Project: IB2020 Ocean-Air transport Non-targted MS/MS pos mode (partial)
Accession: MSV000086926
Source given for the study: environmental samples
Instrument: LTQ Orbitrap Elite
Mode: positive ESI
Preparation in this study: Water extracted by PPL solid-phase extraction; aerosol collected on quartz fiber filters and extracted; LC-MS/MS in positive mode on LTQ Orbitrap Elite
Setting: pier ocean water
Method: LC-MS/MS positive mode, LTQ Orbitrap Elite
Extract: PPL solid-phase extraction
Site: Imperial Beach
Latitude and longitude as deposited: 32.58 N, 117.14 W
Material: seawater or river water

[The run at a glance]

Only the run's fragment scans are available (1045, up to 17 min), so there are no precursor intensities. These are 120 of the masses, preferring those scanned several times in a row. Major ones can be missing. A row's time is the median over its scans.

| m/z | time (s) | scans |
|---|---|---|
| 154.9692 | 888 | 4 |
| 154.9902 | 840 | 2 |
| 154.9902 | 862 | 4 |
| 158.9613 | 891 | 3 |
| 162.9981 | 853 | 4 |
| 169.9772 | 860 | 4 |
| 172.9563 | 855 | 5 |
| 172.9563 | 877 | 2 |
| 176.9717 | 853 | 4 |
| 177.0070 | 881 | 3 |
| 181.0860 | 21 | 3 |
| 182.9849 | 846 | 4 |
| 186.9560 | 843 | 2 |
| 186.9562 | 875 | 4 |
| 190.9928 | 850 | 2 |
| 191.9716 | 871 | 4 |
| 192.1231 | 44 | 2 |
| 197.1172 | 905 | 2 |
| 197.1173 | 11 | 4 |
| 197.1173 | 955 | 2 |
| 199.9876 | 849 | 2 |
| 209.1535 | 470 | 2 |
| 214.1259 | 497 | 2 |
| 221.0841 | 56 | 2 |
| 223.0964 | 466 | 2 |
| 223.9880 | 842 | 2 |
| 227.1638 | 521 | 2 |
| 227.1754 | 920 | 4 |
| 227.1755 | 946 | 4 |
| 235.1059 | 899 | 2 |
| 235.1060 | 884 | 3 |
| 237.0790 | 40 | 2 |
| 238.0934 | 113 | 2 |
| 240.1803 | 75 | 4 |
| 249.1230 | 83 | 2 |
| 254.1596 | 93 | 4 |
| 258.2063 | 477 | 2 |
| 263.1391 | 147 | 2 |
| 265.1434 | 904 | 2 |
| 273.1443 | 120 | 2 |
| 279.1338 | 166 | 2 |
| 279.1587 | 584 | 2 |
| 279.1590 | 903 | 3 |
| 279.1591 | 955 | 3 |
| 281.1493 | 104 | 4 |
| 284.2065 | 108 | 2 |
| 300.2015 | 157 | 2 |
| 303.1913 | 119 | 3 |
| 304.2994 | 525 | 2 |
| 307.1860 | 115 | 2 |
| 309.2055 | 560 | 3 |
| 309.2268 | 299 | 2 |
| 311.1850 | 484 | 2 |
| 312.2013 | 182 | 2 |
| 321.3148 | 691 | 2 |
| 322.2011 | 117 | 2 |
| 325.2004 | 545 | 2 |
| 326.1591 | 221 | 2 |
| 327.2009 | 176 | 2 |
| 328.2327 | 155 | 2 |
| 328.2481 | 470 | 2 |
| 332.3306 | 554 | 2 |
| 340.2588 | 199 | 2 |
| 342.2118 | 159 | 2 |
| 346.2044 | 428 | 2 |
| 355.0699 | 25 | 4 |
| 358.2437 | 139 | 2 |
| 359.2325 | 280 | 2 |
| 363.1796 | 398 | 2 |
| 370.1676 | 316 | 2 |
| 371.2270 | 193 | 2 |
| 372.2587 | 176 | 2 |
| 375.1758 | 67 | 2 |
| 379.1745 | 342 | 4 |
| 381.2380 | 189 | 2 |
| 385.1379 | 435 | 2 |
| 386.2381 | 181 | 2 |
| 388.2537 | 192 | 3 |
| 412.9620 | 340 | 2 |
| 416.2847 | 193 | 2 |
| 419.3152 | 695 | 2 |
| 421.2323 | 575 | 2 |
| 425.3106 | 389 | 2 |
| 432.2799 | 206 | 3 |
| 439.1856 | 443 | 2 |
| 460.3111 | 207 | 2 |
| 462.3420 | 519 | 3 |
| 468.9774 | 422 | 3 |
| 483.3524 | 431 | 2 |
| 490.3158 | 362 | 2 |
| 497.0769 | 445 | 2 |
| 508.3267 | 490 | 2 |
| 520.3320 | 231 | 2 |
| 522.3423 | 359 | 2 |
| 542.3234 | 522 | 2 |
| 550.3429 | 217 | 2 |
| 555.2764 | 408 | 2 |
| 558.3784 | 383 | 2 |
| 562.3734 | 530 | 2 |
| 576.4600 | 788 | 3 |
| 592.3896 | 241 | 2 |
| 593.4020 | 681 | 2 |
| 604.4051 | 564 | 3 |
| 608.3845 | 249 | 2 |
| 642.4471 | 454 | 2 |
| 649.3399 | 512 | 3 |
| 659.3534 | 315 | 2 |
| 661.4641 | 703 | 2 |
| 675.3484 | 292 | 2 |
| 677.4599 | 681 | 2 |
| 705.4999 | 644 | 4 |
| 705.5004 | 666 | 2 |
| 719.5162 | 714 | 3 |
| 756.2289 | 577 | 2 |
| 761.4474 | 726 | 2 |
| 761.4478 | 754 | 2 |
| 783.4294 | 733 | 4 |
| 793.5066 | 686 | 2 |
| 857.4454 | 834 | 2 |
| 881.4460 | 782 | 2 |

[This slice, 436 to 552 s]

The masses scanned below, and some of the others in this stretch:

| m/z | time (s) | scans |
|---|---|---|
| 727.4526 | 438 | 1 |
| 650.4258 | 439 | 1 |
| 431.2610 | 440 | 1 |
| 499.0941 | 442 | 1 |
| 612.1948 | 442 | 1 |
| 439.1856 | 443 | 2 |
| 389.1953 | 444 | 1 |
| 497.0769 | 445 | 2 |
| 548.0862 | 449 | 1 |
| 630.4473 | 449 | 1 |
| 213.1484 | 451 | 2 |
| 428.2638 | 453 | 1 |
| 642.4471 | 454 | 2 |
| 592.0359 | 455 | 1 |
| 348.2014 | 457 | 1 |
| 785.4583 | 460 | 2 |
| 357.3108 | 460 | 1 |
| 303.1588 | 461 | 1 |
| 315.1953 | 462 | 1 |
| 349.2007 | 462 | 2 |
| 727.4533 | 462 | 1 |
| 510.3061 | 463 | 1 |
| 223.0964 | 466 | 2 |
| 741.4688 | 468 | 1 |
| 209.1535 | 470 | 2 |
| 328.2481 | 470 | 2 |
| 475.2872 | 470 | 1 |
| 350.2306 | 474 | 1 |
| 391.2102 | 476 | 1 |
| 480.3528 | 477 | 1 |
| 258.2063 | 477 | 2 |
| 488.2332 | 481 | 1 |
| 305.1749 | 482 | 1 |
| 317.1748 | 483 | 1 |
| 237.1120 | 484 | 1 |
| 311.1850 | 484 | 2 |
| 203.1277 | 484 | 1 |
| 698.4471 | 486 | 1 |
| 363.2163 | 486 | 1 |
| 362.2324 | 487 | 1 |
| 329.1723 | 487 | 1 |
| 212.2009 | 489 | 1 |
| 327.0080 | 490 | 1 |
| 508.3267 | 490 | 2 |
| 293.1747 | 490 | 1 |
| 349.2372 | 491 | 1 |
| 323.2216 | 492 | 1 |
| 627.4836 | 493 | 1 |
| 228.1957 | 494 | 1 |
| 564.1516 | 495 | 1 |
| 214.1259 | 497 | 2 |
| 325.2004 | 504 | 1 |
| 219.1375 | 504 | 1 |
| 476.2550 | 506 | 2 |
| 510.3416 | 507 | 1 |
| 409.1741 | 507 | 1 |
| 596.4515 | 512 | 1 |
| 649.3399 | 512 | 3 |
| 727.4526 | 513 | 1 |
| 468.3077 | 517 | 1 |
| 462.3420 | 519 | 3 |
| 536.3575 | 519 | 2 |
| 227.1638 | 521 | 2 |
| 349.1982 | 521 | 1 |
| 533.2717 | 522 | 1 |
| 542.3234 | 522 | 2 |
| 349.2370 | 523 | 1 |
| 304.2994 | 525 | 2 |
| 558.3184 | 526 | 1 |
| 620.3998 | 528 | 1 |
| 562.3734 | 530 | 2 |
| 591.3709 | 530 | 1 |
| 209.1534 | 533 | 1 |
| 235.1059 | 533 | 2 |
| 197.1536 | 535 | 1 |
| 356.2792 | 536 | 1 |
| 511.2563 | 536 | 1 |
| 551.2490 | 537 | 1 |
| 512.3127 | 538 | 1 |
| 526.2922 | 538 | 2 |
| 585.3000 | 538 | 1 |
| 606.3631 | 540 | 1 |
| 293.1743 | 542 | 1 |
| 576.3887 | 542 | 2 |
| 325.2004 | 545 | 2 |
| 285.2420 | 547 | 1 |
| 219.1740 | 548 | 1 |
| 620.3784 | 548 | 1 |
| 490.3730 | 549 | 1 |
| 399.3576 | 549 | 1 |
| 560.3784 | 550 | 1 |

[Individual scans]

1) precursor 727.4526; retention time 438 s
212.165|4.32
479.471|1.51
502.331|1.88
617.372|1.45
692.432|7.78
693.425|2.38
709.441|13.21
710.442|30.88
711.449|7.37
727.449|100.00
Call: Ion formula probably C41H63N2O9+. This scan alone may not settle the call.

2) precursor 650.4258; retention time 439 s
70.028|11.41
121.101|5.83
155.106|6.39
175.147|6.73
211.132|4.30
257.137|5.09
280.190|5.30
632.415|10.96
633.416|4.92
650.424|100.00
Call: Ion formula probably C36H60NO9+.
Annotated peaks: 70.028: C3H4NO+; 121.101: C9H13+; 155.106: C9H15O2+; 175.147: C13H19+; 211.132: C12H19O3+; 257.137: C13H21O5+; 280.190: C16H26NO3+; 650.424: precursor

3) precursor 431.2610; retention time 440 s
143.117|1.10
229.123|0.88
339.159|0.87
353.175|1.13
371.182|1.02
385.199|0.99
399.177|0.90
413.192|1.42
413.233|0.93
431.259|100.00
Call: The ion is C20H40NaO8+. This ion alone may not settle the call.

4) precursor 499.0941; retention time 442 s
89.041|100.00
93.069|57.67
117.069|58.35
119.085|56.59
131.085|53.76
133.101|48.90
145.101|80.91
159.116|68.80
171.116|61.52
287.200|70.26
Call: Fragments with one fitting formula: 171.116 C13H15+, 159.116 C12H15+, 145.101 C11H13+, 133.101 C10H13+, 131.085 C10H11+, 119.085 C9H11+, 117.069 C9H9+, 93.069 C7H9+.

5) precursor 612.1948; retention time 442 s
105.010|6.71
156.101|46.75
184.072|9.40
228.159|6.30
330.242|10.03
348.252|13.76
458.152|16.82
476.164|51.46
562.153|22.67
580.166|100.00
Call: Losses from the precursor: CH4O to 580.166. Fragments with one fitting formula: 156.101 C8H14NO2+.

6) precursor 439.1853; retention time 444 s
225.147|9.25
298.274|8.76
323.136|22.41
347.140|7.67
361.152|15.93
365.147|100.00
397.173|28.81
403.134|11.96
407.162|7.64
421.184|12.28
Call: Ion formula probably C24H27N2O6+.
Annotated peaks: 225.147: C13H21O3+; 323.136: C16H21NO6+•; 361.152: C22H21N2O3+; 365.147: C21H21N2O4+; 397.173: C22H25N2O5+

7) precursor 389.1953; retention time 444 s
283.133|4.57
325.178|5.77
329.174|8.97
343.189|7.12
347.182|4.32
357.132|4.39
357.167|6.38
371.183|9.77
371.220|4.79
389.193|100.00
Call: Likely Quassin, COC1=CC(C)C2CC3OC(=O)CC4C(C)=C(OC)C(=O)C(C2(C)C1=O)C34C (C22H28O6, [M+H]+).
Annotated peaks: 325.178: C21H25O3+; 329.174: C20H25O4+; 343.189: C21H27O4+; 357.167: C21H25O5+; 371.183: C22H27O5+; 389.193: precursor
Candidates for C22H28O6 [M+H]+, with the chance of each: 0.77 Quassin, COC1=CC(C)C2CC3OC(=O)CC4C(C)=C(OC)C(=O)C(C2(C)C1=O)C34C; 0.10 COC1=CC(C)C2CC3OC(=O)C=C4C(C)C5OCOC5C(C43C)C2(C)C1=O; 0.13 something else

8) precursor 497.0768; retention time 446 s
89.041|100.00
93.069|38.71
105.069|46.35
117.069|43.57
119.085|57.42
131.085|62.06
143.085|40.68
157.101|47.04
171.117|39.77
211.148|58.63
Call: Fragments with one fitting formula: 157.101 C12H13+, 143.085 C11H11+, 131.085 C10H11+, 119.085 C9H11+, 117.069 C9H9+, 105.069 C8H9+, 93.069 C7H9+.

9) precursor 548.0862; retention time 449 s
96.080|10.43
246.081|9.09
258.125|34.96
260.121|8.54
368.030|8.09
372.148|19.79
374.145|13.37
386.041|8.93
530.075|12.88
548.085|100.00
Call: Losses from the precursor: H2O to 530.075. Fragments with one fitting formula: 96.080 C6H10N+.

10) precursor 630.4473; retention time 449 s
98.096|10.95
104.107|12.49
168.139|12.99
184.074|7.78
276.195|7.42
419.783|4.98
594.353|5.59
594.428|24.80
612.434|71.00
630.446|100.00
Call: Likely formula C36H59N3O6 ([M+H]+, ion C36H60N3O6+).
Annotated peaks: 98.096: C6H12N+; 104.107: C5H14NO+; 276.195: C17H26NO2+; 612.434: C36H58N3O5+; 630.446: precursor
Candidates for C36H59N3O6 [M+H]+, with the chance of each: 0.20 CCC1C=CCCC2(CC3CCC4C(C(=O)OCCCCCCCCCCCCCC(=O)[O-])C5(CCCC(C)O5)NC(=[N+]34)N2)O1; 0.05 neofolitispate 3, CCC1C=CCCC2(CC3CCC4C(C(=O)OCCCCCCCCCCCCC(=O)OC)C5(CCCC(C)O5)NC(=N2)N34)O1; 0.75 something else

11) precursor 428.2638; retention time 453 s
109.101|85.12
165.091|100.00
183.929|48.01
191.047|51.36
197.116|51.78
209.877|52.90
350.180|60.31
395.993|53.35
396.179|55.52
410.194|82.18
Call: Ion formula probably C22H38NO7+. This scan alone may not settle the call.

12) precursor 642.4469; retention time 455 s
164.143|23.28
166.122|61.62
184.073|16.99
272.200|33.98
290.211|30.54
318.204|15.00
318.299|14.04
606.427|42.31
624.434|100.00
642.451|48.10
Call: Likely formula C37H59N3O6 ([M+H]+, ion C37H60N3O6+). This scan alone may not settle the call.
Annotated peaks: 164.143: C11H18N+; 166.122: C10H16NO+; 272.200: C18H26NO+; 318.204: C19H28NO3+; 318.299: C18H40NO3+; 624.434: C37H58N3O5+; 642.451: precursor
Candidates for C37H59N3O6 [M+H]+, with the chance of each: 0.10 CCCCCC1C=CC(CCCCCC(C(=O)O)C(O)CCC2(O)CC(CC3=CCNC(N)=C3)CC2(O)Cc2ccc[nH]2)C(O)C1; 0.03 CCCCCC1C=CC(CCCCCC(C(=O)O)C(O)CCC2(O)CC(CC3=CCNC(N)=C3)CC2C(O)c2ccc[nH]2)C(O)C1; 0.87 something else

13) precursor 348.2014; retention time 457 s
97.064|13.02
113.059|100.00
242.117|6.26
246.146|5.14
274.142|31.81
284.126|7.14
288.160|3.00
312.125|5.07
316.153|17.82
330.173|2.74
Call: Ion formula probably C16H30NO7+.
Annotated peaks: 97.064: C6H9O+; 113.059: C6H9O2+
Candidates for C16H26O7 [M+NH4]+, with the chance of each: 0.44 Tetraethylene glycol dimethacrylate, C=C(C)C(=O)OCCOCCOCCOCCOC(=O)C(=C)C; 0.56 something else

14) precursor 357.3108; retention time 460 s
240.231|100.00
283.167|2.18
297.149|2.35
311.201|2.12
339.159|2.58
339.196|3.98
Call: The ion is C20H41N2O3+. This scan alone may not settle the call.
Annotated peaks: 240.231: C15H30NO+
Candidates for C20H41N2O3 [M]+, with the chance of each: 0.29 CCCCCCCCCCCC(=O)NCCC[N+](C)(C)CC(=O)OC; 0.05 CCCCCCCCCCCC(=O)NCCC[N+](C)(C)CCC(=O)O (in silico); 0.03 CCCCCCCCCCCC(=O)NCCC[N+](C)(C)C(C)C(=O)O (in silico); 0.63 something else

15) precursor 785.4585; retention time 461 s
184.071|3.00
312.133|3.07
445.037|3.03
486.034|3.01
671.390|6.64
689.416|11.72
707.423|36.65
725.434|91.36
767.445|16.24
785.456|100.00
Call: Losses from the precursor: H2O to 767.445, C2H4O2 to 725.434.

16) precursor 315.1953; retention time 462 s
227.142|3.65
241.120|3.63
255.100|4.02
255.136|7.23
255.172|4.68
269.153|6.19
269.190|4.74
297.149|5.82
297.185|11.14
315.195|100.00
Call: The ion is C20H27O3+.
Annotated peaks: 227.142: C16H19O+; 241.120: C16H17O2+; 255.136: C17H19O2+; 255.172: C18H23O+; 269.153: C18H21O2+; 315.195: precursor

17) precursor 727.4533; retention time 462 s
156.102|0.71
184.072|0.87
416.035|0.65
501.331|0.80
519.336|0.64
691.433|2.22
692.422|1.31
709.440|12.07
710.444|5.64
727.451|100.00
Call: Likely formula C41H62N2O9 ([M+H]+, ion C41H63N2O9+).
Annotated peaks: 156.102: C8H14NO2+; 501.331: C29H45N2O5+; 709.440: C41H61N2O8+; 727.451: precursor

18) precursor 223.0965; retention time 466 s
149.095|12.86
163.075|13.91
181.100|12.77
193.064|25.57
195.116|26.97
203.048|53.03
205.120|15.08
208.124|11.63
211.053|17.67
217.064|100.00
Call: The ion is C12H15O4+. This scan alone may not settle the call.

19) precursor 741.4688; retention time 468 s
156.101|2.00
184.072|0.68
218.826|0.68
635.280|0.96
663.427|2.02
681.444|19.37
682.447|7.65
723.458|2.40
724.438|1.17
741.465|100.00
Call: Losses from the precursor: C2H4O2 to 681.444. Fragments with one fitting formula: 156.101 C8H14NO2+.

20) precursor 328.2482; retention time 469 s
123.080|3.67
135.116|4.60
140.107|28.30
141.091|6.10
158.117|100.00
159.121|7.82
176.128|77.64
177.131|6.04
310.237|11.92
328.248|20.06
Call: [M+H]+ of C18H33NO4; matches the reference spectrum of CC(C)CC1NC(=O)CCCCCCCC(C)OC(=O)CC1O.
Annotated peaks: 123.080: C8H11O+; 135.116: C10H15+; 140.107: C8H14NO+; 158.117: C8H16NO2+; 176.128: C8H18NO3+; 310.237: C18H32NO3+; 328.248: precursor

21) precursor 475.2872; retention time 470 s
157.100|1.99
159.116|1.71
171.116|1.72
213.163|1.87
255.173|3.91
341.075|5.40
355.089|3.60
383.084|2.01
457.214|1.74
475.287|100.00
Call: Likely formula C22H44O9 ([M+Na]+, ion C22H44NaO9+). This ion alone may not settle the call.
Annotated peaks: 157.100: C12H13+; 159.116: C12H15+; 171.116: C13H15+; 213.163: C16H21+; 255.173: C18H23O+; 475.287: precursor

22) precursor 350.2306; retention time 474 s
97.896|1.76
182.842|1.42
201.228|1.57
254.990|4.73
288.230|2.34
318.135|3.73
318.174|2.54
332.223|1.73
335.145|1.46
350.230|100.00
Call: Appears at about the same time as scan 20, and together they fit one molecule, C18H33NO4, as [M+H]+ there and [M+Na]+ here. That would make the ion C18H33NNaO4+.

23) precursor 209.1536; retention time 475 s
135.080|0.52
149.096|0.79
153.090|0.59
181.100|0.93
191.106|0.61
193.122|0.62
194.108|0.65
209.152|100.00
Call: Ion formula probably C13H21O2+.
Annotated peaks: 135.080: C9H11O+; 149.096: C10H13O+; 153.090: C9H13O2+; 193.122: C12H17O2+; 209.152: precursor

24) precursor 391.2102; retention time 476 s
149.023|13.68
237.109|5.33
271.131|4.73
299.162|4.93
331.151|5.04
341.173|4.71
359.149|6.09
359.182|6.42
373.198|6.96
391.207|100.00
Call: Losses from the precursor: H2O to 373.198, CH4O to 359.182.

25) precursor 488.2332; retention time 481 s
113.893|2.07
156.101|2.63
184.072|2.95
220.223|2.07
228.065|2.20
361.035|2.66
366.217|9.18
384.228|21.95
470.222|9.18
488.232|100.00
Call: Losses from the precursor: H2O to 470.222. Fragments with one fitting formula: 156.101 C8H14NO2+.

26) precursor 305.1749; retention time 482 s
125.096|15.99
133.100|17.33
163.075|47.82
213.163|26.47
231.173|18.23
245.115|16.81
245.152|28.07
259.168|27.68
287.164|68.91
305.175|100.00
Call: The ion is C18H25O4+.
Annotated peaks: 125.096: C8H13O+; 133.100: C10H13+; 163.075: C10H11O2+; 213.163: C16H21+; 231.173: C16H23O+; 245.152: C16H21O2+; 259.168: C17H23O2+; 305.175: precursor

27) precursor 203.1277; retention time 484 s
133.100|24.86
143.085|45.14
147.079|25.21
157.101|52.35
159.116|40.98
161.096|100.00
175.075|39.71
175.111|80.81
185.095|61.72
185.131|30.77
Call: Ion formula probably C10H19O4+. May be an in-source fragment.

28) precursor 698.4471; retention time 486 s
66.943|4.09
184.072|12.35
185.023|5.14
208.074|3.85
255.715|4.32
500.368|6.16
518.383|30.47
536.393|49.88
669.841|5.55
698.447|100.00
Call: Ion formula probably C37H64NO11+.
Annotated peaks: 208.074: C14H10NO+; 518.383: C31H52NO5+; 536.393: C31H54NO6+; 698.447: precursor

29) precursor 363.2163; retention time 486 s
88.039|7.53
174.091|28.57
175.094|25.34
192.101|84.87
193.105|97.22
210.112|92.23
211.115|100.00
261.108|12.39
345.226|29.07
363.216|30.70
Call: The ion is C21H31O5+. This scan alone may not settle the call. Much of the strong signal is not assigned to this ion.

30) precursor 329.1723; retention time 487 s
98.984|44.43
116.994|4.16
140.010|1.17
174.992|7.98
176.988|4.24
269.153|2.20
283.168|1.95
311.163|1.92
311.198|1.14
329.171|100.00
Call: Tentative formulas, best first: C13H30O7P+, score 0.41.

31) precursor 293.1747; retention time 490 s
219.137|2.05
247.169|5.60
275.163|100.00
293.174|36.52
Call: Likely formula C17H24O4 ([M+H]+, ion C17H25O4+).
Annotated peaks: 247.169: C16H23O2+; 275.163: C17H23O3+; 293.174: precursor

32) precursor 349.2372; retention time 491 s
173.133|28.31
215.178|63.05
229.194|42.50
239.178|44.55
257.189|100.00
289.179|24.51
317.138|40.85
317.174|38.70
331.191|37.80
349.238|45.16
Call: The ion is C21H33O4+.

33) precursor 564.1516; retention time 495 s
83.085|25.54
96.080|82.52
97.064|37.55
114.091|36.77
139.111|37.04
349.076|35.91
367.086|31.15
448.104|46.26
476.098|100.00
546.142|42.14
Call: Fragments with one fitting formula: 139.111 C9H15O+, 114.091 C6H12NO+, 97.064 C6H9O+, 96.080 C6H10N+, 83.085 C6H11+. Tentative formulas, best first: C20H31NNaO16+, score 0.48.

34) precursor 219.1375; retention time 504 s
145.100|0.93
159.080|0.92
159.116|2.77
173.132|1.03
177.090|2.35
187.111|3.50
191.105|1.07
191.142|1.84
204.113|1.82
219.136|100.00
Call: The ion is C14H19O2+. This scan alone may not settle the call.
Annotated peaks: 145.100: C11H13+; 159.080: C11H11O+; 159.116: C12H15+; 173.132: C13H17+; 177.090: C11H13O2+; 187.111: C13H15O+; 191.105: C12H15O2+; 191.142: C13H19O+; 204.113: C13H16O2+•; 219.136: precursor

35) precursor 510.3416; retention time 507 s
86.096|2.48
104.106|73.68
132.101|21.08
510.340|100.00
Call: [M+H]+ of C28H47NO7; probably LDGCC 18:4, CCC=CCC=CCC=CCC=CCCCCC(=O)OCC(O)COC(OCC[N+](C)(C)C)C(=O)[O-] or a near isomer.
Annotated peaks: 104.106: C5H14NO+; 132.101: C6H14NO2+; 510.340: precursor

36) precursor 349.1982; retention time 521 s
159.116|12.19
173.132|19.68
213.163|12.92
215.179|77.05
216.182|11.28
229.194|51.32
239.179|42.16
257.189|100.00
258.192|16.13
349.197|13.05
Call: Ion formula probably C18H30NaO5+. This ion alone may not settle the call.
Annotated peaks: 159.116: C12H15+; 173.132: C13H17+; 213.163: C16H21+; 215.179: C16H23+; 229.194: C17H25+; 257.189: C18H25O+; 349.197: precursor

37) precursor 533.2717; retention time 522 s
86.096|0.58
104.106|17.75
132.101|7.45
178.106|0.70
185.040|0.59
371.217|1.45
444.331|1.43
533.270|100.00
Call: Ion formula probably C27H42NaO9+. This scan alone may not settle the call.

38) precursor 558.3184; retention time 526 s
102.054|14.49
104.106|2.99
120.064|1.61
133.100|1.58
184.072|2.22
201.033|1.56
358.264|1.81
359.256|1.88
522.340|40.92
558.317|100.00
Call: Losses from the precursor: HCl to 522.340. Fragments with one fitting formula: 104.106 C5H14NO+, 102.054 C4H8NO2+.

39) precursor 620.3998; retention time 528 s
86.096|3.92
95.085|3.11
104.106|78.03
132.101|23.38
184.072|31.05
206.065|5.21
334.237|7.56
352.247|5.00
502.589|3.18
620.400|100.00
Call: Fragments with one fitting formula: 132.101 C6H14NO2+, 104.106 C5H14NO+, 86.096 C5H12N+. Possible markers: 104.106 (choline).

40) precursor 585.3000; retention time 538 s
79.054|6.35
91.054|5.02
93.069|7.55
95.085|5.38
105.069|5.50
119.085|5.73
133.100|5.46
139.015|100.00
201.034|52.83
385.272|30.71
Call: Fragments with one fitting formula: 133.100 C10H13+, 119.085 C9H11+, 105.069 C8H9+, 95.085 C7H11+, 93.069 C7H9+, 91.054 C7H7+, 79.054 C6H7+.

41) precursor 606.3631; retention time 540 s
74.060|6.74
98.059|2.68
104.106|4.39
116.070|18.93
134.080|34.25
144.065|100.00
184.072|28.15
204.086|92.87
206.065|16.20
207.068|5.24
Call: Tentative formulas, best first: C33H52NO9+, score 0.82. Under C33H52NO9+: fragment formulas: 206.065 C7H12NO6+, 204.086 C8H14NO5+.

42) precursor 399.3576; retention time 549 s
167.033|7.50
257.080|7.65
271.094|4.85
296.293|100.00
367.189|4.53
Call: [M+H]+ of C23H46N2O3; probably pendecamaine, CCCCCCCCCCCCCCCC(=O)NCCC[N+](C)(C)CC(=O)[O-] or a near isomer. Likely class: Carboxylic acids and derivatives.
Annotated peaks: 296.293: C19H38NO+

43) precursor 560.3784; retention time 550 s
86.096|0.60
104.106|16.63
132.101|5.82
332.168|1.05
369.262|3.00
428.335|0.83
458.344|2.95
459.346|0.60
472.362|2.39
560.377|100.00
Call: Tentative formulas, best first: C29H54NO9+, score 0.83. Under C29H54NO9+: fragments: 472.362 C26H50NO6+, 458.344 C25H48NO6+, 428.335 C24H46NO5+, 369.262 C21H37O5+, 132.101 C6H14NO2+, 104.106 C5H14NO+.

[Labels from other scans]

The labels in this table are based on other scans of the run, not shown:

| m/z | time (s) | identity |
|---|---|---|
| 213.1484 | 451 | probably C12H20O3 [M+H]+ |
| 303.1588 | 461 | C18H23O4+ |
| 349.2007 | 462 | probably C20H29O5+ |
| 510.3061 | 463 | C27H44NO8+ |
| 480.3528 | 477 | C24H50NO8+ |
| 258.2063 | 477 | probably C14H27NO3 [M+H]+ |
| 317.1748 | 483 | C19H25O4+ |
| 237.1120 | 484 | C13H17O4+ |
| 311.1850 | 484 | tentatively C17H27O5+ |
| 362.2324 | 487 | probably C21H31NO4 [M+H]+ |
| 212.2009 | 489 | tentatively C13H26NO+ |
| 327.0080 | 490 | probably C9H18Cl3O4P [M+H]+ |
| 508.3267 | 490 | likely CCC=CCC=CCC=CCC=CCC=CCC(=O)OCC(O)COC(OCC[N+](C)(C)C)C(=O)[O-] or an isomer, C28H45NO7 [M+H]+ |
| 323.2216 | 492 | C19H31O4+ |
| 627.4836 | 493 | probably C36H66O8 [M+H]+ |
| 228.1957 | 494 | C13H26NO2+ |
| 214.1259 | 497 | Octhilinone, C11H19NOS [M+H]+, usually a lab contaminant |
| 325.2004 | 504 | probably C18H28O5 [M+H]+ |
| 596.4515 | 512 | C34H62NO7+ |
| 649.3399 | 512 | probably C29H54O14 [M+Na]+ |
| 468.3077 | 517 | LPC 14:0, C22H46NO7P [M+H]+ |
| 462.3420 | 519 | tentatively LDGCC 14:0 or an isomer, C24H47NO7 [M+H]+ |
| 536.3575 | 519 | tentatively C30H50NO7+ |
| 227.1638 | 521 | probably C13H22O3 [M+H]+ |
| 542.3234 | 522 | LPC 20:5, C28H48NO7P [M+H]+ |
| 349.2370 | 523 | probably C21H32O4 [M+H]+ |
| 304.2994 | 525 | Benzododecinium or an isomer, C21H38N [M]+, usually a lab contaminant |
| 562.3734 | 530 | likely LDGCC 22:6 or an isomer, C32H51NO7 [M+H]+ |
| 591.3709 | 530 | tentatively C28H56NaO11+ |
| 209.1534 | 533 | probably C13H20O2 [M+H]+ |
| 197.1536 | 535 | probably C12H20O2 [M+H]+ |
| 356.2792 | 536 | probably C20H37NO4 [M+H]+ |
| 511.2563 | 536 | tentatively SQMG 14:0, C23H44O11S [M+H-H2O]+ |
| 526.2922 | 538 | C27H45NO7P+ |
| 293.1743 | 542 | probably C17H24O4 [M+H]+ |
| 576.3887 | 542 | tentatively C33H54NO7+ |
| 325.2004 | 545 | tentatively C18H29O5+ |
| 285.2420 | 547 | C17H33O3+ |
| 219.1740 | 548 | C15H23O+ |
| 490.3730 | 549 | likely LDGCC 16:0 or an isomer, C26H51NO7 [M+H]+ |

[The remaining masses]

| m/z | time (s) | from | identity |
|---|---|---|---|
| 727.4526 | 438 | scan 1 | tentatively C41H63N2O9+ |
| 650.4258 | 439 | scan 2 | tentatively C36H60NO9+ |
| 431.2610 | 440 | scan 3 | probably C20H40NaO8+ |
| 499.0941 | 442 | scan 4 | unknown |
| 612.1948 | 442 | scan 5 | unknown |
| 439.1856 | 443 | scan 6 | tentatively C24H27N2O6+ |
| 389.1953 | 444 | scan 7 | likely Quassin, C22H28O6 [M+H]+ |
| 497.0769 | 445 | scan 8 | unknown |
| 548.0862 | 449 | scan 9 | unknown |
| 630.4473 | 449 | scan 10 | probably C36H59N3O6 [M+H]+ |
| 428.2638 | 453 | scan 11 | tentatively C22H38NO7+ |
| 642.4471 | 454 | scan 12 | probably C37H59N3O6 [M+H]+ |
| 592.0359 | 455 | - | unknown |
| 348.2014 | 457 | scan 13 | tentatively C16H30NO7+ |
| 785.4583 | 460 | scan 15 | unknown |
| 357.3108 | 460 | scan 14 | probably C20H41N2O3+ |
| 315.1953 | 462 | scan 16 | C20H27O3+ |
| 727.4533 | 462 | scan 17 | probably C41H62N2O9 [M+H]+ |
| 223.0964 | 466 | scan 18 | probably C12H15O4+ |
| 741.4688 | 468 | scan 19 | unknown |
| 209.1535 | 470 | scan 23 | tentatively C13H21O2+ |
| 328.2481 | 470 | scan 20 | putatively CC(C)CC1NC(=O)CCCCCCCC(C)OC(=O)CC1O, C18H33NO4 [M+H]+ |
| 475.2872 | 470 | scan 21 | probably C22H44O9 [M+Na]+ |
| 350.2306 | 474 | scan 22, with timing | probably [M+Na]+ of the molecule that gives 328.2481 (putatively CC(C)CC1NC(=O)CCCCCCCC(C)OC(=O)CC1O) |
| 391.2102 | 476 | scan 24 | unknown |
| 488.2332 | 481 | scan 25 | unknown |
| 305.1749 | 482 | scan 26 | C18H25O4+ |
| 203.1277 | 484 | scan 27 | tentatively C10H19O4+ |
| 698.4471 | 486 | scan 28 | tentatively C37H64NO11+ |
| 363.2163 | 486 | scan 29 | probably C21H31O5+ (the spectrum may be mixed) |
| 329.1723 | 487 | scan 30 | unknown |
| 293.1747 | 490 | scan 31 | probably C17H24O4 [M+H]+ |
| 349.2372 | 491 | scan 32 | probably C21H33O4+ |
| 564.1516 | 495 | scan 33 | unknown |
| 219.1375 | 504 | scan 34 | probably C14H19O2+ |
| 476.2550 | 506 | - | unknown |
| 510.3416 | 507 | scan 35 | likely LDGCC 18:4 or an isomer, C28H47NO7 [M+H]+ |
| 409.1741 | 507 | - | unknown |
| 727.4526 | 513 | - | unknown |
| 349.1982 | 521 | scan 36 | tentatively C18H30NaO5+ |
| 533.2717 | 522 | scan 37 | tentatively C27H42NaO9+ |
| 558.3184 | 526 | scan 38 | unknown |
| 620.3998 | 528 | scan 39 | unknown |
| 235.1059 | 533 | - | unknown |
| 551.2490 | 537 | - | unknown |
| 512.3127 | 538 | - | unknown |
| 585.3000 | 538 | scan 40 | unknown |
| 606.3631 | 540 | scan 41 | unknown |
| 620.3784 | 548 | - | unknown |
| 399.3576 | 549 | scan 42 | likely pendecamaine or an isomer, C23H46N2O3 [M+H]+, usually a lab contaminant |
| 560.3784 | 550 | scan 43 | unknown |

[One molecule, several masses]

- At 470 s, 2 masses probably come from one molecule, putatively CC(C)CC1NC(=O)CCCCCCCC(C)OC(=O)CC1O (C18H33NO4): 328.2481 [M+H]+ and 350.2306 [M+Na]+.